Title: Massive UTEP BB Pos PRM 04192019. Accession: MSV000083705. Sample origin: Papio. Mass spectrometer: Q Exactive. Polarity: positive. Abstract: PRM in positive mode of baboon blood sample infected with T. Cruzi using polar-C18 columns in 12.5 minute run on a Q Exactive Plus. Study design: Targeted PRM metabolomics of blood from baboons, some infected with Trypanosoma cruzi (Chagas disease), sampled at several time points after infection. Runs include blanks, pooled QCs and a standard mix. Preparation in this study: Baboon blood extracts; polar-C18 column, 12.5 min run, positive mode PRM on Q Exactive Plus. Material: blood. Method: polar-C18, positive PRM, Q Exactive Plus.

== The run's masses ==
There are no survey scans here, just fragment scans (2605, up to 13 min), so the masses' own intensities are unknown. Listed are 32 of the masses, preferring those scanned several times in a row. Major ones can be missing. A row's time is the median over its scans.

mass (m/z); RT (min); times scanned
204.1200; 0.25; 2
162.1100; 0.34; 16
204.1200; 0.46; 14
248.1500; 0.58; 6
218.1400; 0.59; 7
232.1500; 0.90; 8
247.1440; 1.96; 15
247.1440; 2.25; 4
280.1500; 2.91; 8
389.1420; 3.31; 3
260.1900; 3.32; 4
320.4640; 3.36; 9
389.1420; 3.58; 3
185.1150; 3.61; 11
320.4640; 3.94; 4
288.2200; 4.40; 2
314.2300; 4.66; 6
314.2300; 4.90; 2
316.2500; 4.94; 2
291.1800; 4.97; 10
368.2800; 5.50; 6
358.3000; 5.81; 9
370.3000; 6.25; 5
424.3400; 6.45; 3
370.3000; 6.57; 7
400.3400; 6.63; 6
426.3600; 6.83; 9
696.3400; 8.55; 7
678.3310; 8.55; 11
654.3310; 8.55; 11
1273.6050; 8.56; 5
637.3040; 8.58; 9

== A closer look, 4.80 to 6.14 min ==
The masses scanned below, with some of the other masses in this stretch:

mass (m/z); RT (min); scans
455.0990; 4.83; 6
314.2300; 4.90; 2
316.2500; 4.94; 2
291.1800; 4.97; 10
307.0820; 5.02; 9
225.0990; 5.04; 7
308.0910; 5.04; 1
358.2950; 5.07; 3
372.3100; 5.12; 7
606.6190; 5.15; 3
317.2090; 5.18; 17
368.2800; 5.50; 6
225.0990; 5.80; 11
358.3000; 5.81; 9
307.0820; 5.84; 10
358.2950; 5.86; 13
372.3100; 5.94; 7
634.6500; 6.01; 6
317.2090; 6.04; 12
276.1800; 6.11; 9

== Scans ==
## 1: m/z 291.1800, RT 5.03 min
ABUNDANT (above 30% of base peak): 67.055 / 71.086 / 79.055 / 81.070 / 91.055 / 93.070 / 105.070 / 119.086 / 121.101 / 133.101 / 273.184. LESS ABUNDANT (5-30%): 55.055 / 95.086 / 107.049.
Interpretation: Tentative composition C14H27O6+.
Peak assignments: 55.055 = C4H7+; 67.055 = C5H7+; 71.086 = C5H11+; 79.055 = C6H7+; 81.070 = C6H9+; 91.055 = C7H7+; 93.070 = C7H9+; 95.086 = C7H11+; 105.070 = C8H9+; 107.049 = C7H7O+; 119.086 = C9H11+; 121.101 = C9H13+; 133.101 = C10H13+

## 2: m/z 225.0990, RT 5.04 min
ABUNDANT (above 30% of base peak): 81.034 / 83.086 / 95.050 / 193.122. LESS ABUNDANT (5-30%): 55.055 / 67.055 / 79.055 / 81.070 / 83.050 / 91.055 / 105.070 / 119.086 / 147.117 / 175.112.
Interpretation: By mass alone: 119.086 C9H11+, 105.070 C8H9+, 91.055 C7H7+, 83.086 C6H11+, 81.070 C6H9+, 79.055 C6H7+, 67.055 C5H7+, 55.055 C4H7+.

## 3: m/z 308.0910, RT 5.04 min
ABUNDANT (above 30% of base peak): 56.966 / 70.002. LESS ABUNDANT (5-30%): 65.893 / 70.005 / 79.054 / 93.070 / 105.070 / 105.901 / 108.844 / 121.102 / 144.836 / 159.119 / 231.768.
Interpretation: By mass alone: 121.102 C9H13+, 93.070 C7H9+, 79.054 C6H7+.

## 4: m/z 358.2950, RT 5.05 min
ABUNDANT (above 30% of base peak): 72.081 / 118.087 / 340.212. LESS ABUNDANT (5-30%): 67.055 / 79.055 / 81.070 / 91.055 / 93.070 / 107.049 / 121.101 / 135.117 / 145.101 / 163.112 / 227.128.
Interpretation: Tentative composition C20H40NO4+. A better scan would help confirm this.
Peak assignments: 67.055 = C5H7+; 72.081 = C4H10N+; 79.055 = C6H7+; 81.070 = C6H9+; 91.055 = C7H7+; 93.070 = C7H9+; 107.049 = C7H7O+; 118.087 = C5H12NO2+; 121.101 = C9H13+; 135.117 = C10H15+; 145.101 = C11H13+; 163.112 = C11H15O+

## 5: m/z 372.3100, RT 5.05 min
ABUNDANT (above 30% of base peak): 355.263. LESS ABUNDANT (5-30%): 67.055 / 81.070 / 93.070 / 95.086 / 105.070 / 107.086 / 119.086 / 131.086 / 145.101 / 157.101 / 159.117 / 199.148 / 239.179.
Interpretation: The ion is C21H42NO4+. A better scan would help confirm this.
Peak assignments: 67.055 = C5H7+; 81.070 = C6H9+; 93.070 = C7H9+; 95.086 = C7H11+; 105.070 = C8H9+; 107.086 = C8H11+; 119.086 = C9H11+; 131.086 = C10H11+; 145.101 = C11H13+; 157.101 = C12H13+; 159.117 = C12H15+; 199.148 = C15H19+
Candidates for C21H38O4 [M+NH4]+, with the chance of each: Rioprostil, CCCCC(C)(O)CC=CC1C(O)CC(=O)C1CCCCCCCO: 11%; none of these: 89%

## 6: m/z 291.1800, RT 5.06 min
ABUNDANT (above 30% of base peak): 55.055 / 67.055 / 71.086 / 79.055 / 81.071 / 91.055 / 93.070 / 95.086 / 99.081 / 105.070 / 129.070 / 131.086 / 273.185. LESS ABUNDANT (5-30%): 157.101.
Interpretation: Tentative composition C14H27O6+.
Peak assignments: 55.055 = C4H7+; 67.055 = C5H7+; 71.086 = C5H11+; 79.055 = C6H7+; 81.071 = C6H9+; 91.055 = C7H7+; 93.070 = C7H9+; 95.086 = C7H11+; 99.081 = C6H11O+; 105.070 = C8H9+; 129.070 = C10H9+; 131.086 = C10H11+; 157.101 = C12H13+

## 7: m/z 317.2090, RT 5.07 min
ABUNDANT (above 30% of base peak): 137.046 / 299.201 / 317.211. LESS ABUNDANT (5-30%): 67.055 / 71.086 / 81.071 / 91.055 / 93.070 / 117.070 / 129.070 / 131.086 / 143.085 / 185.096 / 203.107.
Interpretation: The ion is C20H29O3+.
Peak assignments: 67.055 = C5H7+; 71.086 = C5H11+; 81.071 = C6H9+; 91.055 = C7H7+; 93.070 = C7H9+; 117.070 = C9H9+; 129.070 = C10H9+; 131.086 = C10H11+; 143.085 = C11H11+; 185.096 = C13H13O+; 203.107 = C13H15O2+; 299.201 = C20H27O2+ loss of H2O; 317.211 = C20H29O3+ precursor

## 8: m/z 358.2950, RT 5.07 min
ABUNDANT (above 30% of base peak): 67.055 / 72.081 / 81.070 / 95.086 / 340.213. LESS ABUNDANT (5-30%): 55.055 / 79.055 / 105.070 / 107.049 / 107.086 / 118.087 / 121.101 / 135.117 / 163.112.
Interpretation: Tentative composition C20H40NO4+. A better scan would help confirm this.
Peak assignments: 55.055 = C4H7+; 67.055 = C5H7+; 79.055 = C6H7+; 81.070 = C6H9+; 95.086 = C7H11+; 105.070 = C8H9+; 107.049 = C7H7O+; 107.086 = C8H11+; 121.101 = C9H13+; 135.117 = C10H15+; 163.112 = C11H15O+

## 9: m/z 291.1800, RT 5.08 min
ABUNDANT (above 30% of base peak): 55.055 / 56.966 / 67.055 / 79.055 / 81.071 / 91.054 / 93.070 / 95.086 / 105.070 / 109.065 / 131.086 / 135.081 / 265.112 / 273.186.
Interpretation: Tentative composition C14H27O6+.
Peak assignments: 55.055 = C4H7+; 67.055 = C5H7+; 79.055 = C6H7+; 81.071 = C6H9+; 91.054 = C7H7+; 93.070 = C7H9+; 95.086 = C7H11+; 105.070 = C8H9+; 109.065 = C7H9O+; 131.086 = C10H11+; 135.081 = C9H11O+

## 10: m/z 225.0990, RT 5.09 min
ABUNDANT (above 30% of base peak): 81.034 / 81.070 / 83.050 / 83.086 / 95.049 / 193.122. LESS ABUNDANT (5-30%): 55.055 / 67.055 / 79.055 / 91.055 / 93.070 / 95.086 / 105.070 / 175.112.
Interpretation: By mass alone: 105.070 C8H9+, 95.086 C7H11+, 93.070 C7H9+, 91.055 C7H7+, 83.086 C6H11+, 81.070 C6H9+, 79.055 C6H7+, 67.055 C5H7+, 55.055 C4H7+.

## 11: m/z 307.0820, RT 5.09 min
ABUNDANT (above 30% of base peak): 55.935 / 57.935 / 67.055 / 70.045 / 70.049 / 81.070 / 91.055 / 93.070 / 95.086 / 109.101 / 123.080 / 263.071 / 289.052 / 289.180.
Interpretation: Tentative composition C15H15O7+. This spectrum alone may not be enough to confirm it.
Peak assignments: 67.055 = C5H7+; 81.070 = C6H9+; 91.055 = C7H7+; 93.070 = C7H9+; 95.086 = C7H11+; 123.080 = C8H11O+

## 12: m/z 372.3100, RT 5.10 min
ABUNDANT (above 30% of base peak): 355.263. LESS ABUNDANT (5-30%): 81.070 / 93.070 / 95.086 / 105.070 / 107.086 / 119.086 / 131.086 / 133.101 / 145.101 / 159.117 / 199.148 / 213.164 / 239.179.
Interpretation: The ion is C21H42NO4+. A better scan would help confirm this. Much of the strong signal is not assigned to this ion.

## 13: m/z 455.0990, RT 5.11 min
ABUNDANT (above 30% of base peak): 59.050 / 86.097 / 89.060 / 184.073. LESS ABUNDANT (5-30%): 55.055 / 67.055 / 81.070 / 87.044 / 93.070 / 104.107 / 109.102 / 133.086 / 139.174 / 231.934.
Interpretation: By mass alone: 109.102 C8H13+, 104.107 C5H14NO+, 93.070 C7H9+, 89.060 C4H9O2+, 87.044 C4H7O2+, 86.097 C5H12N+, 81.070 C6H9+, 67.055 C5H7+, 59.050 C3H7O+, 55.055 C4H7+.

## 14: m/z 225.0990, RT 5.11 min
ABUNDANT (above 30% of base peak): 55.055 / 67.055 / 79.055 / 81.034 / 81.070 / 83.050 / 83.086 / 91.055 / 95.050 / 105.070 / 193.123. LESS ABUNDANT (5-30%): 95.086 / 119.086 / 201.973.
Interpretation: By mass alone: 119.086 C9H11+, 105.070 C8H9+, 95.086 C7H11+, 91.055 C7H7+, 83.086 C6H11+, 81.070 C6H9+, 79.055 C6H7+, 67.055 C5H7+, 55.055 C4H7+.

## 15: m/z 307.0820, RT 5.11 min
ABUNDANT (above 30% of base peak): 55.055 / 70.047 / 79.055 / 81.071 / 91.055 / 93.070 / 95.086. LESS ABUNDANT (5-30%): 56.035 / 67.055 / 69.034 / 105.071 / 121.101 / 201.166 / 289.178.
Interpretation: Tentative composition C16H11N4O3+. This spectrum alone may not be enough to confirm it.

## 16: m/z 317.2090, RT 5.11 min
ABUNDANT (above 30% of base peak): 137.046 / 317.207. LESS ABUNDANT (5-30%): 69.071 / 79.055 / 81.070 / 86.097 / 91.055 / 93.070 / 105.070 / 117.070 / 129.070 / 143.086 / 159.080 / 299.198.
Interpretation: The ion is C20H29O3+. A better scan would help confirm this.

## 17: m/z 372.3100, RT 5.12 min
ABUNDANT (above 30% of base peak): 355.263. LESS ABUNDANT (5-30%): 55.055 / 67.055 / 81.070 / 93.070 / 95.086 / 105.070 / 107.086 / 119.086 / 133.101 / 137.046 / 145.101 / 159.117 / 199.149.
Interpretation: The ion is C21H42NO4+. A better scan would help confirm this.
Peak assignments: 55.055 = C4H7+; 67.055 = C5H7+; 81.070 = C6H9+; 93.070 = C7H9+; 95.086 = C7H11+; 105.070 = C8H9+; 107.086 = C8H11+; 119.086 = C9H11+; 133.101 = C10H13+; 145.101 = C11H13+; 159.117 = C12H15+; 199.149 = C15H19+
Candidates for C21H38O4 [M+NH4]+, with the chance of each: Rioprostil, CCCCC(C)(O)CC=CC1C(O)CC(=O)C1CCCCCCCO: 11%; none of these: 89%

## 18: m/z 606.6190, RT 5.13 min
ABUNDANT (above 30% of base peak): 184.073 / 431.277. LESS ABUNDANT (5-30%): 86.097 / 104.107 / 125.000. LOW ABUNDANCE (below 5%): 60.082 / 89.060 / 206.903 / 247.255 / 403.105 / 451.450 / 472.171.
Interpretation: By mass alone: 104.107 C5H14NO+, 86.097 C5H12N+.

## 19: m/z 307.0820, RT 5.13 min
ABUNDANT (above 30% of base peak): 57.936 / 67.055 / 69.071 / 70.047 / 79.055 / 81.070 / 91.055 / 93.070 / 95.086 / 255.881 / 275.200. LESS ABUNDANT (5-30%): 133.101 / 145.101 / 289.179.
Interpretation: Tentative composition C16H11N4O3+. This spectrum alone may not be enough to confirm it.

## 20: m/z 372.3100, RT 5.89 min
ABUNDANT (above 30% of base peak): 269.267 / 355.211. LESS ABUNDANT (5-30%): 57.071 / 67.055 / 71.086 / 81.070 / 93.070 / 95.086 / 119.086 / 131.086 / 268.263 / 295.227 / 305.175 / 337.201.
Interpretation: Tentative composition C21H42NO4+. A better scan would help confirm this.

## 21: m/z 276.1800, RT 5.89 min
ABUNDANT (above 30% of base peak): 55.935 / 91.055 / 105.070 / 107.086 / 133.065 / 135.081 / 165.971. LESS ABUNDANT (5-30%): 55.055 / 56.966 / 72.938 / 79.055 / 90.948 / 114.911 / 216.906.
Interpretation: Tentative composition C13H26NO5+. A better scan would help confirm this.
Peak assignments: 55.055 = C4H7+; 79.055 = C6H7+; 91.055 = C7H7+; 105.070 = C8H9+; 107.086 = C8H11+; 133.065 = C9H9O+; 135.081 = C9H11O+

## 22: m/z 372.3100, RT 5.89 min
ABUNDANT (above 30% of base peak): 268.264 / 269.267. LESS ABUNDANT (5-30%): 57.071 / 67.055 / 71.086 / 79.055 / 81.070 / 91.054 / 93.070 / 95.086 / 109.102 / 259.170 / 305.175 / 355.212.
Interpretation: Tentative composition C21H42NO4+. A better scan would help confirm this.

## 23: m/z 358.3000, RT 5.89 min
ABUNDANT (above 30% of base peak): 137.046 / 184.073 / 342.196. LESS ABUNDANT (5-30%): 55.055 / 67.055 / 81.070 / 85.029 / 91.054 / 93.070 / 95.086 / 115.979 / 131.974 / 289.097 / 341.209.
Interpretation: By mass alone: 95.086 C7H11+, 93.070 C7H9+, 91.054 C7H7+, 85.029 C4H5O2+, 81.070 C6H9+, 67.055 C5H7+, 55.055 C4H7+.

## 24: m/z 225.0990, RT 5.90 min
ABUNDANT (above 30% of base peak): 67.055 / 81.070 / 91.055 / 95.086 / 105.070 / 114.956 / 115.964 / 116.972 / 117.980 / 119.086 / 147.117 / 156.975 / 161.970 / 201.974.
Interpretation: By mass alone: 119.086 C9H11+, 105.070 C8H9+, 95.086 C7H11+, 91.055 C7H7+, 81.070 C6H9+, 67.055 C5H7+.

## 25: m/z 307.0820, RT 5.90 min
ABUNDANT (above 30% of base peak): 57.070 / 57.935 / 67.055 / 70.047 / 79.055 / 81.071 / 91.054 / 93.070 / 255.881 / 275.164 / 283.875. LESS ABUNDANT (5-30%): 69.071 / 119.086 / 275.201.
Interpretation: Tentative composition C15H15O7+. This spectrum alone may not be enough to confirm it.
Peak assignments: 57.070 = C4H9+; 67.055 = C5H7+; 69.071 = C5H9+; 79.055 = C6H7+; 81.071 = C6H9+; 91.054 = C7H7+; 93.070 = C7H9+; 119.086 = C9H11+

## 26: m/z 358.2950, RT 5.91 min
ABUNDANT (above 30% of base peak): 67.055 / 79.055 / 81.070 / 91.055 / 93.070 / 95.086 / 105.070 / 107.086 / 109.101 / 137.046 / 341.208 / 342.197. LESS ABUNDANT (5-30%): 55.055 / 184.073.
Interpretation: Tentative composition C20H40NO4+. A better scan would help confirm this.
Peak assignments: 55.055 = C4H7+; 67.055 = C5H7+; 79.055 = C6H7+; 81.070 = C6H9+; 91.055 = C7H7+; 93.070 = C7H9+; 95.086 = C7H11+; 105.070 = C8H9+; 107.086 = C8H11+; 109.101 = C8H13+

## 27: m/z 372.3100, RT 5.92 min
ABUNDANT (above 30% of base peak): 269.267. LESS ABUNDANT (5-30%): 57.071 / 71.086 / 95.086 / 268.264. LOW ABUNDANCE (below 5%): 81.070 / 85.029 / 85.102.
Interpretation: Tentative composition C21H42NO4+. A better scan would help confirm this.

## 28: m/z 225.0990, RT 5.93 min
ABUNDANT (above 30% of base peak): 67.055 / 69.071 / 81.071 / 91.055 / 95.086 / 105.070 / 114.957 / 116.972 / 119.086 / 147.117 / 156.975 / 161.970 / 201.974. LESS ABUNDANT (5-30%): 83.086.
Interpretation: By mass alone: 119.086 C9H11+, 105.070 C8H9+, 95.086 C7H11+, 91.055 C7H7+, 83.086 C6H11+, 81.071 C6H9+, 69.071 C5H9+, 67.055 C5H7+.

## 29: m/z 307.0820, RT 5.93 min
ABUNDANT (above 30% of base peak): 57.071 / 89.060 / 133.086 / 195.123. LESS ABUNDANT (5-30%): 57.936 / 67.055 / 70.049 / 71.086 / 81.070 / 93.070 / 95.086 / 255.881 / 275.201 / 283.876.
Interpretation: Tentative composition C15H15O7+. This spectrum alone may not be enough to confirm it.
Peak assignments: 57.071 = C4H9+; 67.055 = C5H7+; 81.070 = C6H9+; 89.060 = C4H9O2+; 93.070 = C7H9+; 95.086 = C7H11+

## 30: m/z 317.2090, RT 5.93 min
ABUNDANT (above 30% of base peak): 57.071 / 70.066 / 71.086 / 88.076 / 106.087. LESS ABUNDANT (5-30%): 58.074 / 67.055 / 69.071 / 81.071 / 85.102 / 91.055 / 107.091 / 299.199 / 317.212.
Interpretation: Formula candidates: C15H29N2O5+, score 0.52. The first would be C15H28N2O5 as [M+H]+. If C15H29N2O5+: fragment formulas: 299.199 C15H27N2O4+, 106.087 C4H12NO2+, 91.055 C7H7+, 88.076 C4H10NO+, 85.102 C6H13+, 81.071 C6H9+, 71.086 C5H11+, 70.066 C4H8N+, 69.071 C5H9+, 67.055 C5H7+, 57.071 C4H9+.

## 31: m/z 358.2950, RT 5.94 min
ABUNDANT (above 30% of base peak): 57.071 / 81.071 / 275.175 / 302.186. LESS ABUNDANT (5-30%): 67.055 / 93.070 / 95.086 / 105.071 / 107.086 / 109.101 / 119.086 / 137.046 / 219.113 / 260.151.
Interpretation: Tentative composition C20H40NO4+. A better scan would help confirm this.

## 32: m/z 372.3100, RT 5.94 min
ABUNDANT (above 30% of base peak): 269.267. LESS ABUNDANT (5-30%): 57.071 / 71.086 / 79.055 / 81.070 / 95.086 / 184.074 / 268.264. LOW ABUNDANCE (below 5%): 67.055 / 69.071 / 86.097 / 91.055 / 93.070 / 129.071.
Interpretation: The ion is C21H42NO4+. A better scan would help confirm this.

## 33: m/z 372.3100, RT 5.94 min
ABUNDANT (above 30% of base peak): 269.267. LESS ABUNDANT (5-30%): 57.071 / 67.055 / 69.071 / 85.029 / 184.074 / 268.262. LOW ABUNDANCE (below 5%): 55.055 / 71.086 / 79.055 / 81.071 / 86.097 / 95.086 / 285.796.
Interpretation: The ion is C21H42NO4+. A better scan would help confirm this.

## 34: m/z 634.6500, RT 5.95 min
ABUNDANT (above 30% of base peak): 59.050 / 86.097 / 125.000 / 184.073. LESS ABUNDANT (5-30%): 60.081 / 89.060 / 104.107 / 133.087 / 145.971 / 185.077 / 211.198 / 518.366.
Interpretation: By mass alone: 104.107 C5H14NO+, 89.060 C4H9O2+, 86.097 C5H12N+, 60.081 C3H10N+, 59.050 C3H7O+.

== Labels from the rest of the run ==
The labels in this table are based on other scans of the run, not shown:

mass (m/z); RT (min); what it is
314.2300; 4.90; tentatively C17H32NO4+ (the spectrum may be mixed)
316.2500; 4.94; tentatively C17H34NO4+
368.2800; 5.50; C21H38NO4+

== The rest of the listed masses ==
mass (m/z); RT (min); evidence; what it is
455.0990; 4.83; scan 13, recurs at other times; unassigned (perhaps background, or a peak's tail)
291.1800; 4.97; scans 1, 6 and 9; tentatively C14H27O6+
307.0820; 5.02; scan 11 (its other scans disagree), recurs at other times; tentatively C15H15O7+ (perhaps background, or a peak's tail)
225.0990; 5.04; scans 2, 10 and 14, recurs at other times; unassigned (perhaps background, or a peak's tail)
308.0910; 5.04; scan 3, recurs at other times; unassigned (perhaps background, or a peak's tail)
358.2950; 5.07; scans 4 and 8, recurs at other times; tentatively C20H40NO4+ (perhaps background, or a peak's tail)
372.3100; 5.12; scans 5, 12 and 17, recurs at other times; probably C21H42NO4+ (perhaps background, or a peak's tail)
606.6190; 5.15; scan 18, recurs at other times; unassigned (perhaps background, or a peak's tail)
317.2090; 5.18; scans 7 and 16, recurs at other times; C20H29O3+ (perhaps background, or a peak's tail)
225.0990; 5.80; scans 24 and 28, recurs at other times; unassigned (perhaps background, or a peak's tail)
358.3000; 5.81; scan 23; unassigned
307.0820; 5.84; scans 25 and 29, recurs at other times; tentatively C15H15O7+ (perhaps background, or a peak's tail)
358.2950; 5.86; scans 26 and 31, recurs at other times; tentatively C20H40NO4+ (perhaps background, or a peak's tail)
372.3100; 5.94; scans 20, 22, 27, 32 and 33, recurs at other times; tentatively C21H42NO4+ (perhaps background, or a peak's tail)
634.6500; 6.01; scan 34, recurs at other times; unassigned (perhaps background, or a peak's tail)
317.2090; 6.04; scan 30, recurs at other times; unassigned (perhaps background, or a peak's tail)
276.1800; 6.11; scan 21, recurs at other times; tentatively C13H26NO5+ (perhaps background, or a peak's tail)